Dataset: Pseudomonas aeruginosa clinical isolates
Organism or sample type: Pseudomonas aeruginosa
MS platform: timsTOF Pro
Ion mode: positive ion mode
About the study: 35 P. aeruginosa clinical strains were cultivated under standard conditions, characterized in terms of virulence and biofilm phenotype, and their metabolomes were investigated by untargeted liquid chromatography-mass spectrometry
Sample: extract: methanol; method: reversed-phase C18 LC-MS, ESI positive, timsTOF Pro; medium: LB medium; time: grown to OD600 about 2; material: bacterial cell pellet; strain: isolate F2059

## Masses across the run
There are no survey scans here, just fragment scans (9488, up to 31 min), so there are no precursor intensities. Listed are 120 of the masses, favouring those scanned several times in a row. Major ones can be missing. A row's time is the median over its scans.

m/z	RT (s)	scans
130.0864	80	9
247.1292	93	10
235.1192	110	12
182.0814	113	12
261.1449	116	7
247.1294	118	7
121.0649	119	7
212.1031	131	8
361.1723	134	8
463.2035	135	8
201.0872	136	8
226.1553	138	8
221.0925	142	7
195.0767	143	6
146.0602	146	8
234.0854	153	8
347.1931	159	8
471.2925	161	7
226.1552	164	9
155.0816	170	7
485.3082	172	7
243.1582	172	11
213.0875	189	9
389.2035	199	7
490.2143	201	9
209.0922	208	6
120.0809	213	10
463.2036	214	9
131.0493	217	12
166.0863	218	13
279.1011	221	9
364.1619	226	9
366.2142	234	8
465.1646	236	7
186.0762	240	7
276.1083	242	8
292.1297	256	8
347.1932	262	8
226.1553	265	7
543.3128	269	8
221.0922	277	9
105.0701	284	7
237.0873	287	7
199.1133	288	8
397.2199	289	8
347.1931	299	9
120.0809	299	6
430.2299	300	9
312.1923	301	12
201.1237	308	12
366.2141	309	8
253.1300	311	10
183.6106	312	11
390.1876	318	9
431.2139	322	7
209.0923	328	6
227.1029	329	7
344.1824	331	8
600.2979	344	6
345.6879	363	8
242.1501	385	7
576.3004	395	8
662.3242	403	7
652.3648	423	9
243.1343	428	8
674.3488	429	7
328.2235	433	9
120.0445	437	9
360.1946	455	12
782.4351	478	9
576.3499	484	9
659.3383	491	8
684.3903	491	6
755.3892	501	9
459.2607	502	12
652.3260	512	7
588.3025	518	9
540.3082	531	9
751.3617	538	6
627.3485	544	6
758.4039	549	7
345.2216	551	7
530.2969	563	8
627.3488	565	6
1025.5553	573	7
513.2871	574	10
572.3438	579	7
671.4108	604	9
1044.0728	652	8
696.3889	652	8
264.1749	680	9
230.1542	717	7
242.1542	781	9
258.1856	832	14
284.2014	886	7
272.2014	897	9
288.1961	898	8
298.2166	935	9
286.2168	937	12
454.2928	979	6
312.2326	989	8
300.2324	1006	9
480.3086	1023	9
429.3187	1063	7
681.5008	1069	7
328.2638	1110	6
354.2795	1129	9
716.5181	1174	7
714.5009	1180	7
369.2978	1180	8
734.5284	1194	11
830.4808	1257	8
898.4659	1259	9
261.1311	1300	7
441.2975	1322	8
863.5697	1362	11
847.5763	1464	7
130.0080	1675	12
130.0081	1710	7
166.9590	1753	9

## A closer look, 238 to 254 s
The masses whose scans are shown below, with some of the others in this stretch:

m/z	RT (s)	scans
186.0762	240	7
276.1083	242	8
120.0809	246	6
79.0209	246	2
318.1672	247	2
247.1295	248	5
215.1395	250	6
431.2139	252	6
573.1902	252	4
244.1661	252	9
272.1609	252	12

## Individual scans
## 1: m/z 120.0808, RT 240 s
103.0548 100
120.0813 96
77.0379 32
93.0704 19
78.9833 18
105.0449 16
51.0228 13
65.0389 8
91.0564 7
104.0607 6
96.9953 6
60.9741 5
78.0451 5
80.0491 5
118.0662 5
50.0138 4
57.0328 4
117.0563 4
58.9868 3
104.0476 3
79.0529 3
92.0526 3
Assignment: Ion formula C8H10N+; adduct and structure open. May be an in-source fragment. Estimated probability 1.00.
Peak assignments: m/z 51.0228 C4H3+ loss of C4H7N; m/z 65.0389 C5H5+ loss of C3H5N; m/z 77.0379 C6H5+ loss of C2H5N; m/z 80.0491 C5H6N+ loss of C3H4; m/z 93.0704 C7H9+ loss of HCN; m/z 103.0548 C8H7+ loss of NH3; m/z 120.0813 C8H10N+ precursor

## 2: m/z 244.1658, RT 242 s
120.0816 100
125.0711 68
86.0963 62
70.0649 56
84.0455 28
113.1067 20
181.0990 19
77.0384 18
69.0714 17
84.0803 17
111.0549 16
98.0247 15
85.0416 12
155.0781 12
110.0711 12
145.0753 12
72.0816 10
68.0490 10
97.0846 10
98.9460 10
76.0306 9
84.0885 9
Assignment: Ion formula probably C11H22N3O3+. Another ion of the same compound would help confirm this. Estimated probability 0.88.
Peak assignments: m/z 68.0490 C4H6N+; m/z 70.0649 C4H8N+; m/z 72.0816 C4H10N+; m/z 77.0384 C6H5+; m/z 84.0455 C4H6NO+; m/z 84.0803 C5H10N+; m/z 86.0963 C5H12N+; m/z 98.0247 C4H4NO2+; m/z 110.0711 C5H8N3+; m/z 111.0549 C5H7N2O+; m/z 113.1067 C6H13N2+; m/z 120.0816 C8H10N+; m/z 125.0711 C6H9N2O+; m/z 145.0753 C9H9N2+

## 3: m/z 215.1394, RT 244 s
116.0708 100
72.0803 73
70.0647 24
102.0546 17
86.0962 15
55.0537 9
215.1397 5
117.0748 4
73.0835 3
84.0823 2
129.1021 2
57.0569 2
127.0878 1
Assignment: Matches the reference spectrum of Valylproline. Formula C10H18N2O3, ion [M+H]+, structure CC(C)C(N)C(=O)N1CCCC1C(=O)O.
Peak assignments: m/z 55.0537 C4H7+; m/z 70.0647 C4H8N+ pyrrolinium (proline/pyrrolidine immonium); m/z 72.0803 C4H10N+ valine immonium; m/z 86.0962 C5H12N+; m/z 116.0708 C5H10NO2+ loss of C5H9NO; m/z 129.1021 C6H13N2O+ loss of C4H6O2; m/z 215.1397 C10H19N2O3+ precursor

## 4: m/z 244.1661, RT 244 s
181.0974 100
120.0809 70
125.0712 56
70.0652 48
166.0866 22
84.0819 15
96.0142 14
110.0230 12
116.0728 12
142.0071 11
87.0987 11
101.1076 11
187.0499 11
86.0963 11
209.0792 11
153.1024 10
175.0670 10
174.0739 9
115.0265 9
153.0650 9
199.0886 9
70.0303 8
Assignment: Ion formula probably C11H22N3O3+. This scan alone may not settle the call. Estimated probability 0.70.
Peak assignments: m/z 70.0652 C4H8N+; m/z 84.0819 C5H10N+; m/z 86.0963 C5H12N+; m/z 101.1076 C5H13N2+; m/z 110.0230 C5H4NO2+; m/z 120.0809 C8H10N+; m/z 125.0712 C6H9N2O+; m/z 153.1024 C8H13N2O+ loss of C3H9NO2; m/z 166.0866 C9H12NO2+; m/z 181.0974 C9H13N2O2+

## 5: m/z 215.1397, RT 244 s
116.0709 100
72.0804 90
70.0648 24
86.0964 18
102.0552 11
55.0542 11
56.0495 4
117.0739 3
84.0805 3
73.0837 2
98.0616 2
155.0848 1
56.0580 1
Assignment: C10H18N2O3, seen as [M+H]+. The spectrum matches Valylproline, CC(C)C(N)C(=O)N1CCCC1C(=O)O (MSI level 2).
Peak assignments: m/z 55.0542 C4H7+; m/z 70.0648 C4H8N+ pyrrolinium (proline/pyrrolidine immonium); m/z 72.0804 C4H10N+ valine immonium; m/z 84.0805 C5H10N+; m/z 86.0964 C5H12N+; m/z 116.0709 C5H10NO2+ loss of C5H9NO

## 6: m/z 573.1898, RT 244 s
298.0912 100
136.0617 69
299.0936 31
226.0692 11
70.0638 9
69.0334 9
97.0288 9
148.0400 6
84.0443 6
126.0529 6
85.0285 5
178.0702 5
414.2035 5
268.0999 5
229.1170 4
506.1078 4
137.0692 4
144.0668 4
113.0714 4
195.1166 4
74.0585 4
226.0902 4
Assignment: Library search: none. No formula scored well. Low-mass fragments fit 136.0617 C5H6N5+, 97.0288 C5H5O2+, 85.0285 C4H5O2+, 84.0443 C4H6NO+, 69.0334 C4H5O+.

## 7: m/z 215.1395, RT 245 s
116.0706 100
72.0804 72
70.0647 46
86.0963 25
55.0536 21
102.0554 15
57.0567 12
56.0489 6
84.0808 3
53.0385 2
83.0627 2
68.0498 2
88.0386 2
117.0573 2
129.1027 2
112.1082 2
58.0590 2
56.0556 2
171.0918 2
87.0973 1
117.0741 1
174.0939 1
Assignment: C10H18N2O3, [M+H]+: Valylproline or an isomer (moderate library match). CC(C)C(N)C(=O)N1CCCC1C(=O)O.
Peak assignments: m/z 55.0536 C4H7+; m/z 70.0647 C4H8N+; m/z 72.0804 C4H10N+; m/z 84.0808 C5H10N+; m/z 86.0963 C5H12N+; m/z 116.0706 C5H10NO2+ loss of C5H9NO; m/z 129.1027 C6H13N2O+ loss of C4H6O2

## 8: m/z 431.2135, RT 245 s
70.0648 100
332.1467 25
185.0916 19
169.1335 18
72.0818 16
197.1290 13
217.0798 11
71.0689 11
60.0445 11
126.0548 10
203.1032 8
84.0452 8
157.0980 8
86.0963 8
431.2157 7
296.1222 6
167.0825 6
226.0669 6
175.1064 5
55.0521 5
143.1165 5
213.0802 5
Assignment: Ion C18H31N4O8+, likely [M+H]+ of C18H30N4O8; structure open. Estimated probability 0.95.
Structure candidates for C18H30N4O8 [M+H]+, most likely first: 20% CC(C)C(N)C(=O)N1CCCC1C(=O)NC(CO)C(=O)NC(CCC(=O)O)C(=O)O (in silico); 80% not listed
Peak assignments: m/z 60.0445 C2H6NO+; m/z 70.0648 C4H8N+; m/z 72.0818 C4H10N+; m/z 84.0452 C4H6NO+; m/z 86.0963 C5H12N+; m/z 126.0548 C6H8NO2+; m/z 157.0980 C7H13N2O2+; m/z 167.0825 C8H11N2O2+; m/z 169.1335 C9H17N2O+; m/z 185.0916 C8H13N2O3+; m/z 197.1290 C10H17N2O2+; m/z 203.1032 C8H15N2O4+; m/z 226.0669 C5H12N3O7+; m/z 332.1467 C13H22N3O7+ loss of C5H9NO; m/z 431.2157 C18H31N4O8+ precursor

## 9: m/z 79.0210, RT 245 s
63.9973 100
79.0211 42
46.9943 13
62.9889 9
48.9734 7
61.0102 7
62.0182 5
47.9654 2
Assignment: Likely Dimethyl sulfoxide, C[S+](C)[O-] (C2H6OS, [M+H]+). Estimated probability 0.78.
Structure candidates for C2H6OS [M+H]+, most likely first: 78% Dimethyl sulfoxide, C[S+](C)[O-]; 22% not listed
Peak assignments: m/z 46.9943 CH3S+ loss of CH4O; m/z 48.9734 HOS+ loss of C2H6; m/z 61.0102 C2H5S+ loss of H2O; m/z 79.0211 C2H7OS+ precursor

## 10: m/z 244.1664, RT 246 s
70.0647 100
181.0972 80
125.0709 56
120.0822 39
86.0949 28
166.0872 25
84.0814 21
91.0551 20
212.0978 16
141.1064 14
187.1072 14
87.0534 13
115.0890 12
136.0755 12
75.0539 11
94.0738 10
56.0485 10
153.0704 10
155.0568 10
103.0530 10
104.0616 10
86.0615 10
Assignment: Ion formula probably C11H22N3O3+. Estimated probability 0.58.
Structure candidates for C11H21N3O3 [M+H]+, most likely first: 38% prolyllysine, NCCCCC(NC(=O)C1CCCN1)C(=O)O; 62% not listed
Peak assignments: m/z 70.0647 C4H8N+; m/z 84.0814 C5H10N+; m/z 91.0551 C7H7+; m/z 125.0709 C6H9N2O+; m/z 136.0755 C8H10NO+; m/z 166.0872 C9H12NO2+; m/z 181.0972 C9H13N2O2+; m/z 187.1072 C8H15N2O3+ loss of C3H7N

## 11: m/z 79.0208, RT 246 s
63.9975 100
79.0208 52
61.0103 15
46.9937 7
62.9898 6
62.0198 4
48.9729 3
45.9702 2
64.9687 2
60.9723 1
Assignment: Likely Dimethyl sulfoxide, C[S+](C)[O-] (C2H6OS, [M+H]+). Estimated probability 0.78.
Structure candidates for C2H6OS [M+H]+, most likely first: 78% Dimethyl sulfoxide, C[S+](C)[O-]; 22% not listed
Peak assignments: m/z 61.0103 C2H5S+ loss of H2O; m/z 62.9898 CH3OS+ loss of CH4; m/z 79.0208 C2H7OS+ precursor

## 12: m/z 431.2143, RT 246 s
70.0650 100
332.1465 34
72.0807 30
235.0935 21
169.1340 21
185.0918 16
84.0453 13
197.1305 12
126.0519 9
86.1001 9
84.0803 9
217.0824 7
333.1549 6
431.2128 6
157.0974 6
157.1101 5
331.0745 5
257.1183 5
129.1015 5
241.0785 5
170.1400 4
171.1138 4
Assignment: Ion C18H31N4O8+, likely [M+H]+ of C18H30N4O8; structure open. Estimated probability 0.96. Class: Polypeptides.
Structure candidates for C18H30N4O8 [M+H]+, most likely first: 20% CC(C)C(N)C(=O)N1CCCC1C(=O)NC(CO)C(=O)NC(CCC(=O)O)C(=O)O (in silico); 80% not listed
Peak assignments: m/z 70.0650 C4H8N+; m/z 72.0807 C4H10N+; m/z 84.0453 C4H6NO+; m/z 84.0803 C5H10N+; m/z 129.1015 C6H13N2O+; m/z 157.0974 C7H13N2O2+; m/z 169.1340 C9H17N2O+; m/z 171.1138 C8H15N2O2+; m/z 185.0918 C8H13N2O3+; m/z 217.0824 C8H13N2O5+; m/z 235.0935 C8H15N2O6+; m/z 241.0785 C5H13N4O7+; m/z 257.1183 C16H17O3+; m/z 332.1465 C13H22N3O7+ loss of C5H9NO; m/z 431.2128 C18H31N4O8+ precursor

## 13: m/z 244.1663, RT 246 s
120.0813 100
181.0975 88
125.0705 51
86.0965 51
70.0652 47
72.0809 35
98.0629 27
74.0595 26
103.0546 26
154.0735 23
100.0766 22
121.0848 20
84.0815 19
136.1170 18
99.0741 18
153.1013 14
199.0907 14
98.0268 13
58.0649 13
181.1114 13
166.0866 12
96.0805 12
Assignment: Ion formula probably C11H22N3O3+. This scan alone may not settle the call. Estimated probability 0.64.
Peak assignments: m/z 58.0649 C3H8N+; m/z 70.0652 C4H8N+; m/z 72.0809 C4H10N+; m/z 74.0595 C3H8NO+; m/z 84.0815 C5H10N+; m/z 86.0965 C5H12N+; m/z 96.0805 C6H10N+; m/z 100.0766 C5H10NO+; m/z 103.0546 C8H7+; m/z 120.0813 C8H10N+; m/z 125.0705 C6H9N2O+; m/z 154.0735 C7H10N2O2+•; m/z 166.0866 C9H12NO2+; m/z 181.0975 C9H13N2O2+

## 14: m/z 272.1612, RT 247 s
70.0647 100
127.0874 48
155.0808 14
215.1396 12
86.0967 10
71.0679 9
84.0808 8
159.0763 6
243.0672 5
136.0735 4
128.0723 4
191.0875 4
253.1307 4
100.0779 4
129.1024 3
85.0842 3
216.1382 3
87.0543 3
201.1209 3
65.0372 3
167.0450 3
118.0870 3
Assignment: Ion C12H22N3O4+, likely [M+H]+ of C12H21N3O4; structure open. Estimated probability 0.95.
Peak assignments: m/z 70.0647 C4H8N+; m/z 84.0808 C5H10N+; m/z 86.0967 C5H12N+; m/z 127.0874 C6H11N2O+; m/z 155.0808 C7H11N2O2+; m/z 159.0763 C6H11N2O3+; m/z 215.1396 C10H19N2O3+ loss of C2H3NO

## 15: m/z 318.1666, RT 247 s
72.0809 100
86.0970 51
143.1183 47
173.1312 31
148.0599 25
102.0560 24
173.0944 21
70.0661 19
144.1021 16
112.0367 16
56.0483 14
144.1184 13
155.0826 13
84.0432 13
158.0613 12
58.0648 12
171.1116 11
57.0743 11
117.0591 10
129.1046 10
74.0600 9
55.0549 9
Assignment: Ion C13H24N3O6+, likely [M+H]+ of C13H23N3O6; structure open. This scan alone may not settle the call. Estimated probability 0.93.
Peak assignments: m/z 55.0549 C4H7+; m/z 58.0648 C3H8N+; m/z 70.0661 C4H8N+; m/z 72.0809 C4H10N+; m/z 74.0600 C3H8NO+; m/z 86.0970 C5H12N+; m/z 102.0560 C4H8NO2+; m/z 143.1183 C7H15N2O+; m/z 144.1021 C7H14NO2+; m/z 148.0599 C5H10NO4+; m/z 155.0826 C7H11N2O2+; m/z 173.0944 C10H11N3+•

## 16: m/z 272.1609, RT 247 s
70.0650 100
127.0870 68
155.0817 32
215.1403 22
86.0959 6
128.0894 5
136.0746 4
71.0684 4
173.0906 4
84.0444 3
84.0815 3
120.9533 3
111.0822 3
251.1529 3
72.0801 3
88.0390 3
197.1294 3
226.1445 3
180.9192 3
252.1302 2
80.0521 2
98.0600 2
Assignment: Tentatively Gly-Pro-Val, CC(C)C(NC(=O)C1CCCN1C(=O)CN)C(=O)O or a related isomer (C12H21N3O4, [M+H]+). Estimated probability 0.65.
Peak assignments: m/z 70.0650 C4H8N+; m/z 86.0959 C5H12N+; m/z 127.0870 C6H11N2O+; m/z 155.0817 C7H11N2O2+

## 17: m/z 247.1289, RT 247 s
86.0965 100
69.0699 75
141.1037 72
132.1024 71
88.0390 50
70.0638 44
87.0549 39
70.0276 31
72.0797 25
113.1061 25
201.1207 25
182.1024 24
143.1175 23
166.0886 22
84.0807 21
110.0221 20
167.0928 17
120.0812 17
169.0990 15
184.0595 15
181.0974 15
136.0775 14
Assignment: Ion C10H19N2O5+, likely [M+H]+ of C10H18N2O5; structure open. Estimated probability 0.81.
Structure candidates for C10H18N2O5 [M+H]+, most likely first: 15% aspartylleucine, CC(C)CC(NC(=O)C(N)CC(=O)O)C(=O)O; 4% Asp-Ile, CCC(C)C(NC(=O)C(N)CC(=O)O)C(=O)O; 3% 2-[(2-amino-3-carboxypropanoyl)amino]hexanoic acid, CCCCC(NC(=O)C(N)CC(=O)O)C(=O)O; 78% not listed
Peak assignments: m/z 69.0699 C5H9+; m/z 84.0807 C5H10N+; m/z 86.0965 C5H12N+; m/z 87.0549 C3H7N2O+; m/z 88.0390 C3H6NO2+; m/z 120.0812 C8H10N+; m/z 132.1024 C6H14NO2+; m/z 143.1175 C7H15N2O+; m/z 181.0974 C9H13N2O2+; m/z 182.1024 C6H16NO5+ loss of C4H3N

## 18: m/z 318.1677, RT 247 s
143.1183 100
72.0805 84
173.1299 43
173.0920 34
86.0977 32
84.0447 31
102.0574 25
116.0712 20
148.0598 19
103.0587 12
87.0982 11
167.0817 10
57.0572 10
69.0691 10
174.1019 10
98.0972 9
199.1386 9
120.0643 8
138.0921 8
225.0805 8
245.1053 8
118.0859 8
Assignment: Ion C13H24N3O6+, likely [M+H]+ of C13H23N3O6; structure open. This scan alone may not settle the call. Estimated probability 0.90.
Peak assignments: m/z 69.0691 C5H9+; m/z 72.0805 C4H10N+; m/z 84.0447 C4H6NO+; m/z 98.0972 C6H12N+; m/z 116.0712 C5H10NO2+; m/z 118.0859 C5H12NO2+; m/z 138.0921 C8H12NO+; m/z 143.1183 C7H15N2O+; m/z 148.0598 C5H10NO4+; m/z 167.0817 C8H11N2O2+; m/z 173.0920 C7H13N2O3+; m/z 174.1019 C10H12N3+

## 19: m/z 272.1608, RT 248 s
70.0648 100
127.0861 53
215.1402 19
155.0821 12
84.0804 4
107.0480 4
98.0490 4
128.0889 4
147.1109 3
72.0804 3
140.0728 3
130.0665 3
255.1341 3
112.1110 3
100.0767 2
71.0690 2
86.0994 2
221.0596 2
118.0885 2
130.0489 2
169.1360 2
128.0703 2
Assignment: Tentatively Gly-Pro-Val, CC(C)C(NC(=O)C1CCCN1C(=O)CN)C(=O)O or a related isomer (C12H21N3O4, [M+H]+). Estimated probability 0.66.
Peak assignments: m/z 70.0648 C4H8N+; m/z 84.0804 C5H10N+; m/z 127.0861 C6H11N2O+; m/z 155.0821 C7H11N2O2+; m/z 215.1402 C10H19N2O3+ loss of C2H3NO

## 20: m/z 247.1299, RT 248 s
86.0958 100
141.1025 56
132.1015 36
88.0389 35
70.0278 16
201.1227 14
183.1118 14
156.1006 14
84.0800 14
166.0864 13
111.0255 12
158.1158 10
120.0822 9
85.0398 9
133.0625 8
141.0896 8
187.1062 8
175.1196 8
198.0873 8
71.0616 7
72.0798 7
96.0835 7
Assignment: Tentatively aspartylleucine, CC(C)CC(NC(=O)C(N)CC(=O)O)C(=O)O or a related isomer (C10H18N2O5, [M+H]+). Estimated probability 0.62.
Peak assignments: m/z 84.0800 C5H10N+; m/z 85.0398 C3H5N2O+; m/z 86.0958 C5H12N+; m/z 88.0389 C3H6NO2+; m/z 132.1015 C6H14NO2+; m/z 141.1025 C7H13N2O+; m/z 166.0864 C9H12NO2+; m/z 201.1227 C9H17N2O3+ loss of CH2O2

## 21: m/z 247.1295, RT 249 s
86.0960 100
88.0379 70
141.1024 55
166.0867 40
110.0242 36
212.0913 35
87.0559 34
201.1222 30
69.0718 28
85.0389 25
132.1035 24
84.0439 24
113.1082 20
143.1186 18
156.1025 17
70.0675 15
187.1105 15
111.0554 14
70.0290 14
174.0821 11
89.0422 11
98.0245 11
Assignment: Tentatively aspartylleucine, CC(C)CC(NC(=O)C(N)CC(=O)O)C(=O)O or a related isomer (C10H18N2O5, [M+H]+). Estimated probability 0.60.
Peak assignments: m/z 70.0290 C3H4NO+; m/z 84.0439 C4H6NO+; m/z 85.0389 C3H5N2O+; m/z 86.0960 C5H12N+; m/z 87.0559 C3H7N2O+; m/z 98.0245 C4H4NO2+; m/z 110.0242 C5H4NO2+; m/z 111.0554 C5H7N2O+; m/z 113.1082 C6H13N2+; m/z 141.1024 C7H13N2O+; m/z 143.1186 C7H15N2O+; m/z 156.1025 C8H14NO2+ loss of C2H5NO3; m/z 166.0867 C9H12NO2+; m/z 212.0913 C10H14NO4+ loss of H2O + NH3

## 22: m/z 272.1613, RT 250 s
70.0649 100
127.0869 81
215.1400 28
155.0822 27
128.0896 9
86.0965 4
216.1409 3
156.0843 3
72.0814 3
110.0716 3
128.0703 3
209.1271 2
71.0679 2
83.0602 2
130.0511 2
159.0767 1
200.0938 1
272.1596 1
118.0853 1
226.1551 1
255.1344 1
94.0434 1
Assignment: Tentatively Gly-Pro-Val, CC(C)C(NC(=O)C1CCCN1C(=O)CN)C(=O)O or a related isomer (C12H21N3O4, [M+H]+). Estimated probability 0.67. Class: Polypeptides.
Peak assignments: m/z 70.0649 C4H8N+; m/z 127.0869 C6H11N2O+; m/z 155.0822 C7H11N2O2+; m/z 215.1400 C10H19N2O3+ loss of C2H3NO; m/z 272.1596 C12H22N3O4+ precursor

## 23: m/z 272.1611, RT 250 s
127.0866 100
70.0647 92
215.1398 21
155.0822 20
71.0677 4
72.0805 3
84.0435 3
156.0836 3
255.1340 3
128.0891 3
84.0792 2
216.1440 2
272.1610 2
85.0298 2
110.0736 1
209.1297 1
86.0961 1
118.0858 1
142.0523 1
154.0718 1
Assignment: Tentatively Gly-Pro-Val, CC(C)C(NC(=O)C1CCCN1C(=O)CN)C(=O)O or a related isomer (C12H21N3O4, [M+H]+). Estimated probability 0.67.
Peak assignments: m/z 70.0647 C4H8N+; m/z 127.0866 C6H11N2O+; m/z 155.0822 C7H11N2O2+; m/z 215.1398 C10H19N2O3+ loss of C2H3NO; m/z 272.1610 C12H22N3O4+ precursor

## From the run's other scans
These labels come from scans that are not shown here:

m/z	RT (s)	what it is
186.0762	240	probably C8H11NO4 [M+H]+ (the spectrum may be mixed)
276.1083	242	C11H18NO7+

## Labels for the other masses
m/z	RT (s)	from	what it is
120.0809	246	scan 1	C8H10N+
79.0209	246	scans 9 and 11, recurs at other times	likely Dimethyl sulfoxide, C2H6OS [M+H]+, usually a lab contaminant (perhaps background, or a peak's tail)
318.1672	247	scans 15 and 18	probably C13H23N3O6 [M+H]+
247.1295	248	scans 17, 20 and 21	tentatively aspartylleucine or an isomer, C10H18N2O5 [M+H]+
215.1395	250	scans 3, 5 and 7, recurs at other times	putatively Valylproline, C10H18N2O3 [M+H]+ (perhaps background, or a peak's tail)
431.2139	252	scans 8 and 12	probably C18H30N4O8 [M+H]+
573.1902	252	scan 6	unknown
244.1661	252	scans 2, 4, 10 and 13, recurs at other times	tentatively C11H22N3O3+ (perhaps background, or a peak's tail)
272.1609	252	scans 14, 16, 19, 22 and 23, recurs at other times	tentatively Gly-Pro-Val or an isomer, C12H21N3O4 [M+H]+ (perhaps background, or a peak's tail)